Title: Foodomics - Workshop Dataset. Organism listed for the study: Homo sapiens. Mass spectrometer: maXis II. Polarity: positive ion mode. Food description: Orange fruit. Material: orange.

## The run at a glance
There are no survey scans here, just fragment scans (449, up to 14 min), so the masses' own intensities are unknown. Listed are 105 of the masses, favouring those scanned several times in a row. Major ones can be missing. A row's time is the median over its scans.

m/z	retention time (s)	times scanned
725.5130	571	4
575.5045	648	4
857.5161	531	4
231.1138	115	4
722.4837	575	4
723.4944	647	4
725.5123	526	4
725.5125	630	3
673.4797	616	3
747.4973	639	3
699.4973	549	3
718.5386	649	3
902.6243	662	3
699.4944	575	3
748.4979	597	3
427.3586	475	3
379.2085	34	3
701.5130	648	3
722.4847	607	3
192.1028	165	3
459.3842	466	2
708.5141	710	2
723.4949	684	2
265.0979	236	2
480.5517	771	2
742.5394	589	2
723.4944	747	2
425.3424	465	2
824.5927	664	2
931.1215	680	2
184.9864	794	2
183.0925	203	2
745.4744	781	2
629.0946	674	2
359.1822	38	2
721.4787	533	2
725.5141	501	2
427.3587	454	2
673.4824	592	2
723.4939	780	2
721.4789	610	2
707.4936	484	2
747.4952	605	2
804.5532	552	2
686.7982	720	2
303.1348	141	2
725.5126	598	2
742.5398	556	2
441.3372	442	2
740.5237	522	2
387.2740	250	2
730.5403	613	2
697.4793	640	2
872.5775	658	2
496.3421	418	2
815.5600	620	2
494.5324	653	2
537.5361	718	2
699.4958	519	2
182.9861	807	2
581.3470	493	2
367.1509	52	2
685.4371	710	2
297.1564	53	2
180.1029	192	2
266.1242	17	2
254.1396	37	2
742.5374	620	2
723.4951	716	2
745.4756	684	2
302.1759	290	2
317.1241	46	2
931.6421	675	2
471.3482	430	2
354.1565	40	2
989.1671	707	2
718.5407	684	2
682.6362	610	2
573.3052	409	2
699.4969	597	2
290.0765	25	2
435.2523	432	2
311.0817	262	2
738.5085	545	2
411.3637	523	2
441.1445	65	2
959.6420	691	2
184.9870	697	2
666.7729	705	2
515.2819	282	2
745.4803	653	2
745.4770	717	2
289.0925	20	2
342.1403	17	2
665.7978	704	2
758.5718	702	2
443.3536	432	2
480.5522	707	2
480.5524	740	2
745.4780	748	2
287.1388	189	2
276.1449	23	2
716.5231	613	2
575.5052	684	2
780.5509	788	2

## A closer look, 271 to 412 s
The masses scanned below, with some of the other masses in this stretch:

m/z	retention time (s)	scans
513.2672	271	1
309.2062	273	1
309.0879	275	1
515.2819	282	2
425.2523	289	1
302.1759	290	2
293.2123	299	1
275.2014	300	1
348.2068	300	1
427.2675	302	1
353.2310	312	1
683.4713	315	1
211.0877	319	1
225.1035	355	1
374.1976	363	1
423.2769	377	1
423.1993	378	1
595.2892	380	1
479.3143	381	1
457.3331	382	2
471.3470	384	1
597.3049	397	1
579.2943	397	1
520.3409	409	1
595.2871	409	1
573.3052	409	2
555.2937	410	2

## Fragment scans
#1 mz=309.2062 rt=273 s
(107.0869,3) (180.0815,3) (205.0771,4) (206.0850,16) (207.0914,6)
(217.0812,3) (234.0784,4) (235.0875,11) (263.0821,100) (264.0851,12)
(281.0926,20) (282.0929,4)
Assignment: Best ion formula, uncertain: C18H29O4+. The call may need more than this one scan. Much of the strong signal is not assigned to this ion.

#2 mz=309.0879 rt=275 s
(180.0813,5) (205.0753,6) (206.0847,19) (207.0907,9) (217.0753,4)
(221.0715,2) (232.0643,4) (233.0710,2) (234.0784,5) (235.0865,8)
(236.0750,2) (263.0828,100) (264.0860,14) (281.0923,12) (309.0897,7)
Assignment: Likely Flazin, O=C(O)c1cc2c([nH]c3ccccc32)c(-c2ccc(CO)o2)n1 (C17H12N2O4, [M+H]+). Likely class: Harmala alkaloids.
Peak formulas, by exact mass: 309.0897 = C17H13N2O4+ precursor; 281.0923 = C16H13N2O3+ (CO lost); 263.0828 = C16H11N2O2+ (CH2O2 lost); 206.0847 = C14H10N2+•; 180.0813 = C13H10N+
Candidates for C17H12N2O4 [M+H]+, with the chance of each: 0.81 Flazin, O=C(O)c1cc2c([nH]c3ccccc32)c(-c2ccc(CO)o2)n1; 0.19 none of these

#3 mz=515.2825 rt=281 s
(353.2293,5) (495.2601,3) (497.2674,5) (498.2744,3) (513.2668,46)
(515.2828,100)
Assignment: Mass differences fit C6H10O5 to 353.2293. Ranked ion formulas (unconfirmed): C21H43N2O12+, score 0.10.

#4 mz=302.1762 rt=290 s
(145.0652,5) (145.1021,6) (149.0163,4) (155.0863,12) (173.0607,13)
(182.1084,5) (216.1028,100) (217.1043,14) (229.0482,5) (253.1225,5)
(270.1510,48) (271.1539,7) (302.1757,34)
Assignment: [M+H]+ of C18H23NO3. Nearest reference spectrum Spirotetramat BYI08330-enol, COC1CCC2(CC1)NC(=O)C(c1cc(C)ccc1C)=C2O; the fit is partial, so an isomer is as likely.
Peak formulas, by exact mass: 302.1757 = C18H24NO3+ precursor; 270.1510 = C17H20NO2+ (CH4O lost); 253.1225 = C17H17O2+; 216.1028 = C13H14NO2+ (C5H10O lost); 173.0607 = C11H9O2+; 155.0863 = C12H11+; 145.0652 = C10H9O+

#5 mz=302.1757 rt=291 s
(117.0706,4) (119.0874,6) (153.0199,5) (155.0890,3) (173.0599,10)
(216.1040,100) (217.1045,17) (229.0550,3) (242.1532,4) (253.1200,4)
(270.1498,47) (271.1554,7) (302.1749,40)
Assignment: C18H23NO3, seen as [M+H]+. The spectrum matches Spirotetramat BYI08330-enol, COC1CCC2(CC1)NC(=O)C(c1cc(C)ccc1C)=C2O (MSI level 2).
Peak formulas, by exact mass: 302.1749 = C18H24NO3+ precursor; 270.1498 = C17H20NO2+ (CH4O lost); 216.1040 = C13H14NO2+ (C5H10O lost); 173.0599 = C11H9O2+; 117.0706 = C9H9+

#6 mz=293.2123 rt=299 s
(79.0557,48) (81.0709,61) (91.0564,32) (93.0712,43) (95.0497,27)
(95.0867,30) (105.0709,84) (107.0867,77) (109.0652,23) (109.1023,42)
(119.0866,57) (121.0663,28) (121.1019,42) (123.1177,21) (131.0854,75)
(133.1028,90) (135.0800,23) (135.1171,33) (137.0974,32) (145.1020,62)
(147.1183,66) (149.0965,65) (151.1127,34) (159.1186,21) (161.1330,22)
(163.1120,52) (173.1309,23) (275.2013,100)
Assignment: Likely formula C18H28O3 ([M+H]+, ion C18H29O3+).
Peak formulas, by exact mass: 275.2013 = C18H27O2+ (H2O lost); 163.1120 = C11H15O+; 161.1330 = C12H17+; 159.1186 = C12H15+; 151.1127 = C10H15O+; 149.0965 = C10H13O+; 147.1183 = C11H15+; 145.1020 = C11H13+; 137.0974 = C9H13O+; 135.1171 = C10H15+; 133.1028 = C10H13+; 131.0854 = C10H11+; 123.1177 = C9H15+; 121.1019 = C9H13+; 121.0663 = C8H9O+; 119.0866 = C9H11+; 109.1023 = C8H13+; 109.0652 = C7H9O+; 107.0867 = C8H11+; 105.0709 = C8H9+; 95.0867 = C7H11+; 95.0497 = C6H7O+; 93.0712 = C7H9+; 81.0709 = C6H9+
Candidates for C18H28O3 [M+H]+, with the chance of each: 0.11 10-OPDA, CCC=CCC1C=CC(=O)C1CCCCCCCC(=O)O; 0.11 8-[3-oxo-2-[(E)-pent-2-enyl]cyclopenten-1-yl]octanoic acid, CCC=CCC1=C(CCCCCCCC(=O)O)CCC1=O; 0.78 none of these

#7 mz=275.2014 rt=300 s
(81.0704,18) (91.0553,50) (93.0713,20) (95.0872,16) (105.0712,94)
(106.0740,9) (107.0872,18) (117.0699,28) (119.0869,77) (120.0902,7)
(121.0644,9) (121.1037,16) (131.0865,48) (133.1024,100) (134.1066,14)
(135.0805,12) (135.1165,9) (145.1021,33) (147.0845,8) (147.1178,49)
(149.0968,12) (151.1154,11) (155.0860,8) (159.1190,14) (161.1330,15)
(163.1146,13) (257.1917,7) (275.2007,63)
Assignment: Comes out with scan 6, and together they fit one molecule, C18H28O3, as [M+H]+ there and [M+H-H2O]+ here. So this ion is probably C18H27O2+.
Peak formulas, by exact mass: 275.2007 = C18H27O2+ precursor; 257.1917 = C18H25O+ (H2O lost); 161.1330 = C12H17+; 149.0968 = C10H13O+; 147.1178 = C11H15+; 145.1021 = C11H13+; 135.0805 = C9H11O+; 133.1024 = C10H13+; 131.0865 = C10H11+; 119.0869 = C9H11+; 117.0699 = C9H9+; 105.0712 = C8H9+; 93.0713 = C7H9+; 91.0553 = C7H7+; 81.0704 = C6H9+

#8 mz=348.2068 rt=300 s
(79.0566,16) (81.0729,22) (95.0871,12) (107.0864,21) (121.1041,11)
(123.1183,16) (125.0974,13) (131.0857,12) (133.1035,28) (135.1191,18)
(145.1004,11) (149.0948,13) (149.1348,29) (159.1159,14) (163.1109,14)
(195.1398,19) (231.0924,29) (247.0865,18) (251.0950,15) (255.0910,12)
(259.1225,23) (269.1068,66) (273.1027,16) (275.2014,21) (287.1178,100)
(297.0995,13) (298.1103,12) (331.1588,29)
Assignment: Fragments with one fitting formula: 131.0857 C10H11+, 125.0974 C8H13O+, 123.1183 C9H15+, 107.0864 C8H11+.

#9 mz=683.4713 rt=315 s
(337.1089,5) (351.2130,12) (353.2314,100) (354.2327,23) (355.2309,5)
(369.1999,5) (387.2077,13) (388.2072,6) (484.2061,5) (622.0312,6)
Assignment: Best ion formula, uncertain: C36H68NaO10+.
Peak formulas, by exact mass: 353.2314 = C18H34NaO5+

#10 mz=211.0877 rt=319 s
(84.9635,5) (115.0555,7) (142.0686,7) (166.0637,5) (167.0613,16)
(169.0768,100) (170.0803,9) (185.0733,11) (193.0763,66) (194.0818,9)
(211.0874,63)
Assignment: Putatively 1-acetyl beta carboline (C13H10N2O, [M+H]+): CC(=O)c1nccc2c1[nH]c1ccccc12. Class: Harmala alkaloids.
Peak formulas, by exact mass: 211.0874 = C13H11N2O+ precursor; 193.0763 = C13H9N2+ (H2O lost); 169.0768 = C11H9N2+ (C2H2O lost); 167.0613 = C11H7N2+ (C2H4O lost)

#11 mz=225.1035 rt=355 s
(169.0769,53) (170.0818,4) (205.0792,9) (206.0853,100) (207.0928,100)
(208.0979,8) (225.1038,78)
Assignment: Composition C14H13N2O+; not identified further.
Peak formulas, by exact mass: 225.1038 = C14H13N2O+ precursor; 207.0928 = C14H11N2+ (H2O lost); 206.0853 = C14H10N2+•; 169.0769 = C11H9N2+ (C3H4O lost)

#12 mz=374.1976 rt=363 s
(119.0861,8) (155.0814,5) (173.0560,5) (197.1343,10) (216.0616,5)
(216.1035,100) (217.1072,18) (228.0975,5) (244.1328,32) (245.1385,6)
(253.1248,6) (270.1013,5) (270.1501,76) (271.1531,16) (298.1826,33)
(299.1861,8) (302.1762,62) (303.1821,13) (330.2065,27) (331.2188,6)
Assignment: C21H27NO5, seen as [M+H]+. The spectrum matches Spirotetramat, C(C)OC(=O)OC1=C(c2cc(C)ccc2C)C(=O)NC12CCC(OC)CC2 (MSI level 2). Class: Benzene and substituted derivatives.
Peak formulas, by exact mass: 330.2065 = C20H28NO3+ (CO2 lost); 302.1762 = C18H24NO3+ (*OC1=C(c2cc(C)ccc2C)C(=O)NC12CCC(OC)CC2); 298.1826 = C19H24NO2+ (C2H4O3 lost); 270.1501 = C17H20NO2+; 253.1248 = C17H17O2+; 216.1035 = C13H14NO2+; 197.1343 = C15H17+; 119.0861 = C9H11+

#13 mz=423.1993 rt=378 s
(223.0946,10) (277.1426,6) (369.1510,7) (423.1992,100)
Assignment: Composition C20H32NaO8+; not identified further.
Peak formulas, by exact mass: 423.1992 = C20H32NaO8+ precursor; 277.1426 = C14H22NaO4+; 223.0946 = C10H16NaO4+

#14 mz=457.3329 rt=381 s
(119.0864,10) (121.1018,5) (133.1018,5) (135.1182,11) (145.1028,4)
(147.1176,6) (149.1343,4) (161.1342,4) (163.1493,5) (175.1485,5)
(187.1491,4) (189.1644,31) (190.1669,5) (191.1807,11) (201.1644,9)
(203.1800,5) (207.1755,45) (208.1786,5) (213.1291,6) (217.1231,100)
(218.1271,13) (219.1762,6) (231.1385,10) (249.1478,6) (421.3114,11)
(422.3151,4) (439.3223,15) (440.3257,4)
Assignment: Composition C29H45O4+; not identified further.
Peak formulas, by exact mass: 439.3223 = C29H43O3+ (H2O lost); 421.3114 = C29H41O2+ (2 H2O lost); 231.1385 = C15H19O2+; 219.1762 = C15H23O+; 217.1231 = C14H17O2+; 213.1291 = C15H17O+; 207.1755 = C14H23O+; 203.1800 = C15H23+; 201.1644 = C15H21+; 191.1807 = C14H23+; 189.1644 = C14H21+; 175.1485 = C13H19+; 163.1493 = C12H19+; 161.1342 = C12H17+; 149.1343 = C11H17+; 147.1176 = C11H15+; 145.1028 = C11H13+; 135.1182 = C10H15+; 133.1018 = C10H13+; 121.1018 = C9H13+; 119.0864 = C9H11+

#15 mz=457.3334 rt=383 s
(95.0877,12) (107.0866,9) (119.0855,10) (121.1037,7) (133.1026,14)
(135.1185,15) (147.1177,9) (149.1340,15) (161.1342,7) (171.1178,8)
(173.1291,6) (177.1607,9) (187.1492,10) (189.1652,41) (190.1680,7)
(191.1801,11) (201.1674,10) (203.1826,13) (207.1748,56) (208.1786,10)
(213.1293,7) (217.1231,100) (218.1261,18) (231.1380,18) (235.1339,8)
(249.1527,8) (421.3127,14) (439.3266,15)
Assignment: Likely formula C29H44O4 ([M+H]+, ion C29H45O4+).
Peak formulas, by exact mass: 421.3127 = C29H41O2+ (2 H2O lost); 235.1339 = C14H19O3+; 217.1231 = C14H17O2+; 213.1293 = C15H17O+; 207.1748 = C14H23O+; 191.1801 = C14H23+; 189.1652 = C14H21+; 187.1492 = C14H19+; 171.1178 = C13H15+; 161.1342 = C12H17+; 149.1340 = C11H17+; 147.1177 = C11H15+; 135.1185 = C10H15+; 133.1026 = C10H13+; 119.0855 = C9H11+; 107.0866 = C8H11+

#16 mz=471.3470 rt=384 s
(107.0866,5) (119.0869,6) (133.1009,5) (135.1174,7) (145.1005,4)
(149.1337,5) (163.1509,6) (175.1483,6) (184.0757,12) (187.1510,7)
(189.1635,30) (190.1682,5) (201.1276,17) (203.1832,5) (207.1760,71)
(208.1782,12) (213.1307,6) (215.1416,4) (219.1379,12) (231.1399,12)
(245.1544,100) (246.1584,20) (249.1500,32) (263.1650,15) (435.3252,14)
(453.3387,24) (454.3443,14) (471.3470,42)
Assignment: Likely formula C30H46O4 ([M+H]+, ion C30H47O4+). Likely class: Prenol lipids.
Peak formulas, by exact mass: 471.3470 = C30H47O4+ precursor; 454.3443 = C30H46O3+•; 453.3387 = C30H45O3+ (H2O lost); 263.1650 = C16H23O3+; 249.1500 = C15H21O3+; 245.1544 = C16H21O2+; 231.1399 = C15H19O2+; 207.1760 = C14H23O+; 201.1276 = C14H17O+; 175.1483 = C13H19+; 149.1337 = C11H17+; 135.1174 = C10H15+; 119.0869 = C9H11+; 107.0866 = C8H11+

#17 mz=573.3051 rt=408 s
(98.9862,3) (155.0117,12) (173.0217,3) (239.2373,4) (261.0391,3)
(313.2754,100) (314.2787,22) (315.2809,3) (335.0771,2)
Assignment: Likely the lipid LPI 16:0 (C25H49O12P, [M+H]+).
Peak formulas, by exact mass: 313.2754 = C19H37O3+; 155.0117 = C3H8O5P+

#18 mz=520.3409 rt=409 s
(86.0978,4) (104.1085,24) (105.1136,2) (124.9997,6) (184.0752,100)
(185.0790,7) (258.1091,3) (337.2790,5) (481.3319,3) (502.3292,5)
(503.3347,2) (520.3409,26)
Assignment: lysophosphatidylcholine; LPC 18:2; C26H50NO7P; [M+H]+.
Peak formulas, by exact mass: 520.3409 = C26H51NO7P+ precursor; 184.0752 = C5H15NO4P+; 124.9997 = C2H6O4P+; 104.1085 = C5H14NO+; 86.0978 = C5H12N+

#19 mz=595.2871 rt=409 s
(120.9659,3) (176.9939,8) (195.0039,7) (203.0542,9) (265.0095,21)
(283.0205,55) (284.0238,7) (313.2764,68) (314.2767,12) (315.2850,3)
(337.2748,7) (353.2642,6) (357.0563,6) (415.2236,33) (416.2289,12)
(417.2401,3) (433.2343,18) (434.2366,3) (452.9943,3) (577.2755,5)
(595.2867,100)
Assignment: Elutes with scan 17, and the two masses fit one molecule, C25H49O12P, as [M+H]+ there and [M+Na]+ here. Likely the lipid LPI 16:0 (C25H49O12P, [M+Na]+).
Peak formulas, by exact mass: 595.2867 = C25H49NaO12P+ precursor; 577.2755 = C25H47NaO11P+ (H2O lost); 433.2343 = C19H39NaO7P+; 417.2401 = C19H39NaO6P+; 415.2236 = C19H37NaO6P+; 357.0563 = C9H19NaO11P+; 313.2764 = C19H37O3+; 283.0205 = C6H13NaO9P+; 265.0095 = C6H11NaO8P+; 203.0542 = C6H12NaO6+; 195.0039 = C3H9NaO6P+; 176.9939 = C3H7NaO5P+

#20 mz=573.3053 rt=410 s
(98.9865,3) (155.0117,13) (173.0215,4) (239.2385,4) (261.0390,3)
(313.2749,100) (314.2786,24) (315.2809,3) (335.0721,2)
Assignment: Likely the lipid LPI 16:0 (C25H49O12P, [M+H]+).
Peak formulas, by exact mass: 313.2749 = C19H37O3+; 239.2385 = C16H31O+; 155.0117 = C3H8O5P+

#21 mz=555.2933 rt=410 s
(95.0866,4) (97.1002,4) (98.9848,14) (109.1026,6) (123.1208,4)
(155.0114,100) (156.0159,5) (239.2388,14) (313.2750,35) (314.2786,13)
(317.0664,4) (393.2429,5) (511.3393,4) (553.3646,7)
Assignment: Likely the lipid LPI 16:0 (C25H49O12P, [M+H-H2O]+).
Peak formulas, by exact mass: 393.2429 = C19H38O6P+; 317.0664 = C9H18O10P+; 313.2750 = C19H37O3+; 239.2388 = C16H31O+; 155.0114 = C3H8O5P+; 109.1026 = C8H13+; 98.9848 = H4O4P+; 95.0866 = C7H11+

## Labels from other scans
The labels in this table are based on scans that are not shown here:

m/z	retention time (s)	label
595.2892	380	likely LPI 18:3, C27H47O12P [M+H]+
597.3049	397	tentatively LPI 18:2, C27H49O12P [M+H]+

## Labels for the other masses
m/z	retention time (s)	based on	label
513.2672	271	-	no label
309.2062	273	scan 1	tentatively C18H29O4+ (the spectrum may be mixed)
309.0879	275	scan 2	likely Flazin, C17H12N2O4 [M+H]+
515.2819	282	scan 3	no label
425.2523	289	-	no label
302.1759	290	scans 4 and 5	putatively Spirotetramat BYI08330-enol, C18H23NO3 [M+H]+
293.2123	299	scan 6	probably C18H28O3 [M+H]+
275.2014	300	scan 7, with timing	probably [M+H-H2O]+ of the molecule that gives 293.2123 (C18H28O3)
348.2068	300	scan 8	no label
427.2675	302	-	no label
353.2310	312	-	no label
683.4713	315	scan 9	tentatively C36H68NaO10+
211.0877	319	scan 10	putatively 1-acetyl beta carboline, C13H10N2O [M+H]+
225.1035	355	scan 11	C14H13N2O+
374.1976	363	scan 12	putatively Spirotetramat, C21H27NO5 [M+H]+
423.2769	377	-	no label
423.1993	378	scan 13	C20H32NaO8+
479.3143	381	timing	probably [M+Na]+ of the molecule that gives 457.3331 (C29H44O4)
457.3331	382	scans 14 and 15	probably C29H44O4 [M+H]+
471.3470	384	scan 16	probably C30H46O4 [M+H]+
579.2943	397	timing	probably [M+H-H2O]+ of the molecule that gives 597.3049 (tentatively LPI 18:2)
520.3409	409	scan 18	LPC 18:2, C26H50NO7P [M+H]+
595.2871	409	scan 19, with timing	probably [M+Na]+ of the molecule that gives 573.3052 (likely LPI 16:0)
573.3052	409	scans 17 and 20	likely LPI 16:0, C25H49O12P [M+H]+
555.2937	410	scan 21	likely LPI 16:0, C25H49O12P [M+H-H2O]+

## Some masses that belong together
- At 299 s, 2 masses probably come from one molecule, C18H28O3: 293.2123 [M+H]+ and 275.2014 [M+H-H2O]+.
- At 382 s, 2 masses probably come from one molecule, C29H44O4: 457.3331 [M+H]+ and 479.3143 [M+Na]+.
- At 397 s, 2 masses probably come from one molecule, tentatively LPI 18:2 (C27H49O12P): 597.3049 [M+H]+ and 579.2943 [M+H-H2O]+.
- At 409 s, 2 masses probably come from one molecule, likely LPI 16:0 (C25H49O12P): 573.3052 [M+H]+ and 595.2871 [M+Na]+.